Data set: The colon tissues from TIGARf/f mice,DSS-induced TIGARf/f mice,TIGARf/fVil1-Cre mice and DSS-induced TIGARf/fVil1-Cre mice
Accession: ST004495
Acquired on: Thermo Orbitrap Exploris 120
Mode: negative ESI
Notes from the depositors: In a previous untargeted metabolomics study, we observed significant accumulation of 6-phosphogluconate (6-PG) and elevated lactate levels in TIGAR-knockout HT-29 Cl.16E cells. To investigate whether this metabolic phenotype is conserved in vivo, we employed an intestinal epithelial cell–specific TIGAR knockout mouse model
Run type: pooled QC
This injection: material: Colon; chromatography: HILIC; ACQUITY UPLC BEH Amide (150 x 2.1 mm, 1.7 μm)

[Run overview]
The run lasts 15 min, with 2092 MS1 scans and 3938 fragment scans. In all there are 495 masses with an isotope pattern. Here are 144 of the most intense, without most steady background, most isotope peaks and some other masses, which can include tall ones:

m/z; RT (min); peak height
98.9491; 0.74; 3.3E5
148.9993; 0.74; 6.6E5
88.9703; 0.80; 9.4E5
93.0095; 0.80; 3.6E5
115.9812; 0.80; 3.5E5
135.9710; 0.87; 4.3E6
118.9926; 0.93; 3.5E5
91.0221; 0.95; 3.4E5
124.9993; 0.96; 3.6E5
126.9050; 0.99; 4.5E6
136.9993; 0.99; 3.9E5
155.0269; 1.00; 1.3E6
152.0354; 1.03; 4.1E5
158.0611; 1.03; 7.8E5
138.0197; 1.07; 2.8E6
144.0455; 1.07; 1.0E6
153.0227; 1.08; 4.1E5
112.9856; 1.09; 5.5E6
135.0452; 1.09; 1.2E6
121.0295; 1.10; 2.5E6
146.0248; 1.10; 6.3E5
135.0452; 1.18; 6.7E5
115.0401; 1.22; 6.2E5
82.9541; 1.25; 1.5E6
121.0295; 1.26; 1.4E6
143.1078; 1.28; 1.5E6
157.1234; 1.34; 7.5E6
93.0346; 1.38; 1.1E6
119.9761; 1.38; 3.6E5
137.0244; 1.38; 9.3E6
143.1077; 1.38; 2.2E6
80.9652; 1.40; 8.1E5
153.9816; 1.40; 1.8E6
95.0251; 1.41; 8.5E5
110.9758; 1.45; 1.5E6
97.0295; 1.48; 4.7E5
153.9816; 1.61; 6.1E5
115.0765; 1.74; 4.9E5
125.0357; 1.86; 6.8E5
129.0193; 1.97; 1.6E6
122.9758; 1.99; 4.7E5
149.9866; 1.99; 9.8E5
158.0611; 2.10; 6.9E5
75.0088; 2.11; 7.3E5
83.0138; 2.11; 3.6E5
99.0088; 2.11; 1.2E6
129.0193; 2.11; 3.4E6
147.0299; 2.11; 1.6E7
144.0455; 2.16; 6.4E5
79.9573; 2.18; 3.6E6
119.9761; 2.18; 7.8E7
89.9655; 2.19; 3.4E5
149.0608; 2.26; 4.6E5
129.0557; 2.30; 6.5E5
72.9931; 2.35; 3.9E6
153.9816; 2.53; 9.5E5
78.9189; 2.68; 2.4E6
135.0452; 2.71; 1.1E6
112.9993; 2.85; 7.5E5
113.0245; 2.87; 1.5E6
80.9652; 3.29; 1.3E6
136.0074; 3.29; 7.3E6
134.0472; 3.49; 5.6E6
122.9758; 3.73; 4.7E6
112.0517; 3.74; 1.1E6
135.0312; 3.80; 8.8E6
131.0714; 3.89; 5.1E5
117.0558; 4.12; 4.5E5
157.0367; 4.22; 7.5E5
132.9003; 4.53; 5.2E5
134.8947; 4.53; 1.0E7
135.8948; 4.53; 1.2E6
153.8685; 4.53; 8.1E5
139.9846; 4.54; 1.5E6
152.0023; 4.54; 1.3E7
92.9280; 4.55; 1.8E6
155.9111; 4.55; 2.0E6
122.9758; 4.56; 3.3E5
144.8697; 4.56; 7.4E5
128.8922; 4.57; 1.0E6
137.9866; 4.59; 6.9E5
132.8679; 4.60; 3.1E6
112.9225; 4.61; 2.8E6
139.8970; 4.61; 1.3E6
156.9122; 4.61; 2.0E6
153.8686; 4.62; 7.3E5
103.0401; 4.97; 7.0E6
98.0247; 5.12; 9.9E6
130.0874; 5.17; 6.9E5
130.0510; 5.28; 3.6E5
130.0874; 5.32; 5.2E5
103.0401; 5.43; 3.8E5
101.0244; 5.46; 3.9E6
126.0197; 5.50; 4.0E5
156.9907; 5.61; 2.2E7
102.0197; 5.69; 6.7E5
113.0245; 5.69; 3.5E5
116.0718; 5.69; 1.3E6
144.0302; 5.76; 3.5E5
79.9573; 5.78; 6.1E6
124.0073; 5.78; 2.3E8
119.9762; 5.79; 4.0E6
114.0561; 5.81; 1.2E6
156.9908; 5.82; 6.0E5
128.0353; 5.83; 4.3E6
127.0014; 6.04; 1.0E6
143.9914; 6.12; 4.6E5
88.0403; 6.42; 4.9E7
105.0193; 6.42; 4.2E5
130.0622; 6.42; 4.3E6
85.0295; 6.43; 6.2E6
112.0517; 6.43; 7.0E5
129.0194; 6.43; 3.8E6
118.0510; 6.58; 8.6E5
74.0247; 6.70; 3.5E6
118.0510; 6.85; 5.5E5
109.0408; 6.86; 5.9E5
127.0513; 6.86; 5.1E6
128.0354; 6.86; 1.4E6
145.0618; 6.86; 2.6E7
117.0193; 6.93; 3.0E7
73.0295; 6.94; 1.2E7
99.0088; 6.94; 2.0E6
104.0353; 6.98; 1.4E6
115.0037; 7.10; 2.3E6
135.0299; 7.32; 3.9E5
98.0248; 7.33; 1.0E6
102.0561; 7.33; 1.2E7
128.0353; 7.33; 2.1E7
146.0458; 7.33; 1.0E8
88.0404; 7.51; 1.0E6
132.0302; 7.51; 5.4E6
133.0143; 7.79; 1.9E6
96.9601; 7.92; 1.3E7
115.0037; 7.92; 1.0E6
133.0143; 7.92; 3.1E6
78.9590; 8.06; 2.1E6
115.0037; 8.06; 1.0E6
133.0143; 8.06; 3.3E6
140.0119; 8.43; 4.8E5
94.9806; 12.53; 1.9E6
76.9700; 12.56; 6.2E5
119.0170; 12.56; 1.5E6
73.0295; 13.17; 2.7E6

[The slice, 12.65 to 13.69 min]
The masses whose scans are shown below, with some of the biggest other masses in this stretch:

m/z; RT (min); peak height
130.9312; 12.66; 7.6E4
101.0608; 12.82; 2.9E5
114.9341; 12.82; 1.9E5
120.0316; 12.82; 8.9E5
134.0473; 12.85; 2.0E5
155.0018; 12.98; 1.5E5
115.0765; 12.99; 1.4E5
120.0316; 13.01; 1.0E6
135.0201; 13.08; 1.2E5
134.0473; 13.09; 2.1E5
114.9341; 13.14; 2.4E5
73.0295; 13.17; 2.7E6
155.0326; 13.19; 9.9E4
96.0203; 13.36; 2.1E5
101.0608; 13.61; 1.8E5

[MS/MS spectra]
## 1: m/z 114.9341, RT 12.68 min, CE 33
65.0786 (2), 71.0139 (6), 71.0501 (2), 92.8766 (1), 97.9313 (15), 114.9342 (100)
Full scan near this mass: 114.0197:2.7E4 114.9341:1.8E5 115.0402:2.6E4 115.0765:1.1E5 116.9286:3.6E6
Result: No confident formula. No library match. The spectrum may be mixed.

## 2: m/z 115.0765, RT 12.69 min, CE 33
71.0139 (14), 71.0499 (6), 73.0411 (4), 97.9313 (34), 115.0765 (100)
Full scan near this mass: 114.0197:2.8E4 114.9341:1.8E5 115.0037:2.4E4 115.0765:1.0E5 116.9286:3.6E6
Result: Likely formula C6H12O2 ([M-H]-, ion C6H11O2-). The spectrum may be mixed.

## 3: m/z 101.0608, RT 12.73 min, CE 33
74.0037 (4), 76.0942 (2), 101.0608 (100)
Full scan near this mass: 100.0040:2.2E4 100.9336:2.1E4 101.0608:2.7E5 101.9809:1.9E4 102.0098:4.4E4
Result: The ion is C5H9O2-. A better scan would help confirm this.

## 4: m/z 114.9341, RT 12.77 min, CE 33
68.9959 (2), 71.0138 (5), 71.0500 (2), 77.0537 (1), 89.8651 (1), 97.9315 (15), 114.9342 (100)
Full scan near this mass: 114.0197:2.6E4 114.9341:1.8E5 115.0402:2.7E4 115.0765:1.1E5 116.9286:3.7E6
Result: No confident formula. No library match. The spectrum may be mixed.

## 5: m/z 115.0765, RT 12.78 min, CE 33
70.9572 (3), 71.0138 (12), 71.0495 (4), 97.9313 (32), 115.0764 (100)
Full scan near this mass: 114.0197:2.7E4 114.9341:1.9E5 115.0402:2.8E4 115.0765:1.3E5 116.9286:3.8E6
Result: Likely formula C6H12O2 ([M-H]-, ion C6H11O2-). The spectrum may be mixed.

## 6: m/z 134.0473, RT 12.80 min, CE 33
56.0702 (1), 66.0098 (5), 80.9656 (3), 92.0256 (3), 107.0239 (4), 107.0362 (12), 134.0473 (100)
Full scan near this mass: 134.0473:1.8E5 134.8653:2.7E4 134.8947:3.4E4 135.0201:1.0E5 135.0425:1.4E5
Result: Likely formula C5H5N5 ([M-H]-, ion C5H4N5-). Estimated probability 0.98.
Structure candidates for C5H5N5 [M-H]-, most likely first: Adenine, Nc1nc[nH]c2ncnc1-2 (37%); other (63%)
Peak formulas, by exact mass: 92.0256 C4H2N3- loss of CH2N2; 107.0362 C4H3N4- loss of HCN; 134.0473 C5H4N5- (precursor)

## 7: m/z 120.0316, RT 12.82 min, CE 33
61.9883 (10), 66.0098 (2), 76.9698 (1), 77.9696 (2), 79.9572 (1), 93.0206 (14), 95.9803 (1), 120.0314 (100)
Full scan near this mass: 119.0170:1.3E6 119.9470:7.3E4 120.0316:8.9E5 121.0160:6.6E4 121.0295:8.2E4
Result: The ion is C4H2N5-. Estimated probability 1.00.

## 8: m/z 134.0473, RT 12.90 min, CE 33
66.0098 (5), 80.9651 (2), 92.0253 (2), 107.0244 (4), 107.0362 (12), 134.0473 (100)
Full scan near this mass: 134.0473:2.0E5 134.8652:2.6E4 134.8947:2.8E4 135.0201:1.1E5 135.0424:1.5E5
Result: Likely formula C5H5N5 ([M-H]-, ion C5H4N5-). Estimated probability 0.99.
Structure candidates for C5H5N5 [M-H]-, most likely first: Adenine, Nc1nc[nH]c2ncnc1-2 (38%); other (62%)
Peak formulas, by exact mass: 92.0253 C4H2N3- loss of CH2N2; 107.0362 C4H3N4- loss of HCN; 134.0473 C5H4N5- (precursor)

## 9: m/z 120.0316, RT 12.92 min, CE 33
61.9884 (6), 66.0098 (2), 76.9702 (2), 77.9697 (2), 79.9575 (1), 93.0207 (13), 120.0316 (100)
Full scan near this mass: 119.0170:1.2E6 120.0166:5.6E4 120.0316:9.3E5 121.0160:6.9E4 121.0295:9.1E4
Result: The ion is C4H2N5-. Estimated probability 1.00.

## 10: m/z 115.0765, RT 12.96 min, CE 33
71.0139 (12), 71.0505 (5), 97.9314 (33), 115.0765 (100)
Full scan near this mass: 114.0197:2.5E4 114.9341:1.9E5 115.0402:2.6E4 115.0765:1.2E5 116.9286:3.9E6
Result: Likely formula C6H12O2 ([M-H]-, ion C6H11O2-). The spectrum may be mixed.

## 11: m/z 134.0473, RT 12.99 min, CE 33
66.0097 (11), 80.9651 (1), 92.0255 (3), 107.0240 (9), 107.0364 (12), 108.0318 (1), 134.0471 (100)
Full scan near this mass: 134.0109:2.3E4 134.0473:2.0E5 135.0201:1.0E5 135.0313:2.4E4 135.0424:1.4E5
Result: Likely formula C5H5N5 ([M-H]-, ion C5H4N5-). Estimated probability 0.99.
Structure candidates for C5H5N5 [M-H]-, most likely first: Adenine, Nc1nc[nH]c2ncnc1-2 (38%); other (62%)
Peak formulas, by exact mass: 92.0255 C4H2N3- loss of CH2N2; 107.0364 C4H3N4- loss of HCN; 134.0471 C5H4N5- (precursor)

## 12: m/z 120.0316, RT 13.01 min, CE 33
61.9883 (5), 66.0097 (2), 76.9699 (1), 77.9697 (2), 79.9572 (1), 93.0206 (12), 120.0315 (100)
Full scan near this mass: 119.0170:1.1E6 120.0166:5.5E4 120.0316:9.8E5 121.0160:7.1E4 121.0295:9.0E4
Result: The ion is C4H2N5-. Estimated probability 1.00.

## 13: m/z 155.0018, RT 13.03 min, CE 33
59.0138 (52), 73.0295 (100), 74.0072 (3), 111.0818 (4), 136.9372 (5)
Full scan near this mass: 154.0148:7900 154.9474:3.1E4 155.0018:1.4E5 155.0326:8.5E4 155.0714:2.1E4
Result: Tentative formulas, best first: C3H7O5S-, score 0.79. If right, neutral C3H8O5S, [M-H]-. Assuming C3H7O5S-: assigned product ions: 73.0295 C3H5O2-, 59.0138 C2H3O2-. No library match. The spectrum may be mixed.

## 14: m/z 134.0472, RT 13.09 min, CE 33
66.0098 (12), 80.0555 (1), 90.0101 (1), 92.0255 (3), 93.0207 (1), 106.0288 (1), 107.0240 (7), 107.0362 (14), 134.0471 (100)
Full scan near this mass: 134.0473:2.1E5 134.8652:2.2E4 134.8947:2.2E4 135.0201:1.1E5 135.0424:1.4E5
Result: Likely formula C5H5N5 ([M-H]-, ion C5H4N5-). Estimated probability 0.98.
Structure candidates for C5H5N5 [M-H]-, most likely first: Adenine, Nc1nc[nH]c2ncnc1-2 (37%); other (63%)
Peak formulas, by exact mass: 90.0101 C4N3- loss of CH4N2; 92.0255 C4H2N3- loss of CH2N2; 107.0362 C4H3N4- loss of HCN; 134.0471 C5H4N5- (precursor)

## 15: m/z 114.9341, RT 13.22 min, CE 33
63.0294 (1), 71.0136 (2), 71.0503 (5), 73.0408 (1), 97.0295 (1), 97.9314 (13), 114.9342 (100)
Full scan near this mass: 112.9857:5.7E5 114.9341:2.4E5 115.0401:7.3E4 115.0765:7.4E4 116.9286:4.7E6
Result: No confident formula. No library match.

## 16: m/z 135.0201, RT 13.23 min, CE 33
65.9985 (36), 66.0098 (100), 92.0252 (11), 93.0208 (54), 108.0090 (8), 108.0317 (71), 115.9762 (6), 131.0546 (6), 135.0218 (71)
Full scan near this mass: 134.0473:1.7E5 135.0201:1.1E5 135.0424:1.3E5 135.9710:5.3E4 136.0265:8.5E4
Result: Best ion formula, uncertain: C6H3N2O2-. The spectrum may be mixed.

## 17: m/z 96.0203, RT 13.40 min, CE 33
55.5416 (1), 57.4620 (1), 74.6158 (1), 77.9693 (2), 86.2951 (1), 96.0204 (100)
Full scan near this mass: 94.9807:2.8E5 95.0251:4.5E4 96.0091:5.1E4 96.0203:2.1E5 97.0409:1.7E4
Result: The ion is C3H2N3O-. A better scan would help confirm this.

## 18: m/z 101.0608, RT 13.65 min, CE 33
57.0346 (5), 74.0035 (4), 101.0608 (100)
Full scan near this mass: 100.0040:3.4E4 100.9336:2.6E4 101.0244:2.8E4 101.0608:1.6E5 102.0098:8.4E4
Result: Likely formula C5H10O2 ([M-H]-, ion C5H9O2-). Estimated probability 0.99.
Structure candidates for C5H10O2 [M-H]-, most likely first: Pivalic acid, CC(C)(C)C(=O)O (28%); isovalerate, CC(C)CC(=O)O (13%); 2-methylbutanoate, CCC(C)C(=O)O (12%); other (47%)
Peak formulas, by exact mass: 57.0346 C3H5O- loss of C2H4O; 101.0608 C5H9O2- (precursor)

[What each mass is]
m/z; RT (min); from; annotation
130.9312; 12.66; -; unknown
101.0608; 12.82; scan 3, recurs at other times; probably C5H9O2- (perhaps background, or a peak's tail)
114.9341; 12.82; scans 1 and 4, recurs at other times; unknown (perhaps background, or a peak's tail)
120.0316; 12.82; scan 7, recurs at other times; C4H2N5- (perhaps background, or a peak's tail)
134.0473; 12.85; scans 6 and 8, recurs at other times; probably C5H5N5 [M-H]- (perhaps background, or a peak's tail)
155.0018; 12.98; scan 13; unknown
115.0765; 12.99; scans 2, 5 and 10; probably C6H12O2 [M-H]- (the spectrum may be mixed)
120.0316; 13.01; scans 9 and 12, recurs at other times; C4H2N5- (perhaps background, or a peak's tail)
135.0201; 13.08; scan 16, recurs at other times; tentatively C6H3N2O2- (the spectrum may be mixed) (perhaps background, or a peak's tail)
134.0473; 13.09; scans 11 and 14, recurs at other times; probably C5H5N5 [M-H]- (perhaps background, or a peak's tail)
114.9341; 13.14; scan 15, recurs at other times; unknown (perhaps background, or a peak's tail)
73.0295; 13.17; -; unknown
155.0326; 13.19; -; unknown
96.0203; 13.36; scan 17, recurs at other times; probably C3H2N3O- (perhaps background, or a peak's tail)
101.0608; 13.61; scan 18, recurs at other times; probably C5H10O2 [M-H]- (perhaps background, or a peak's tail)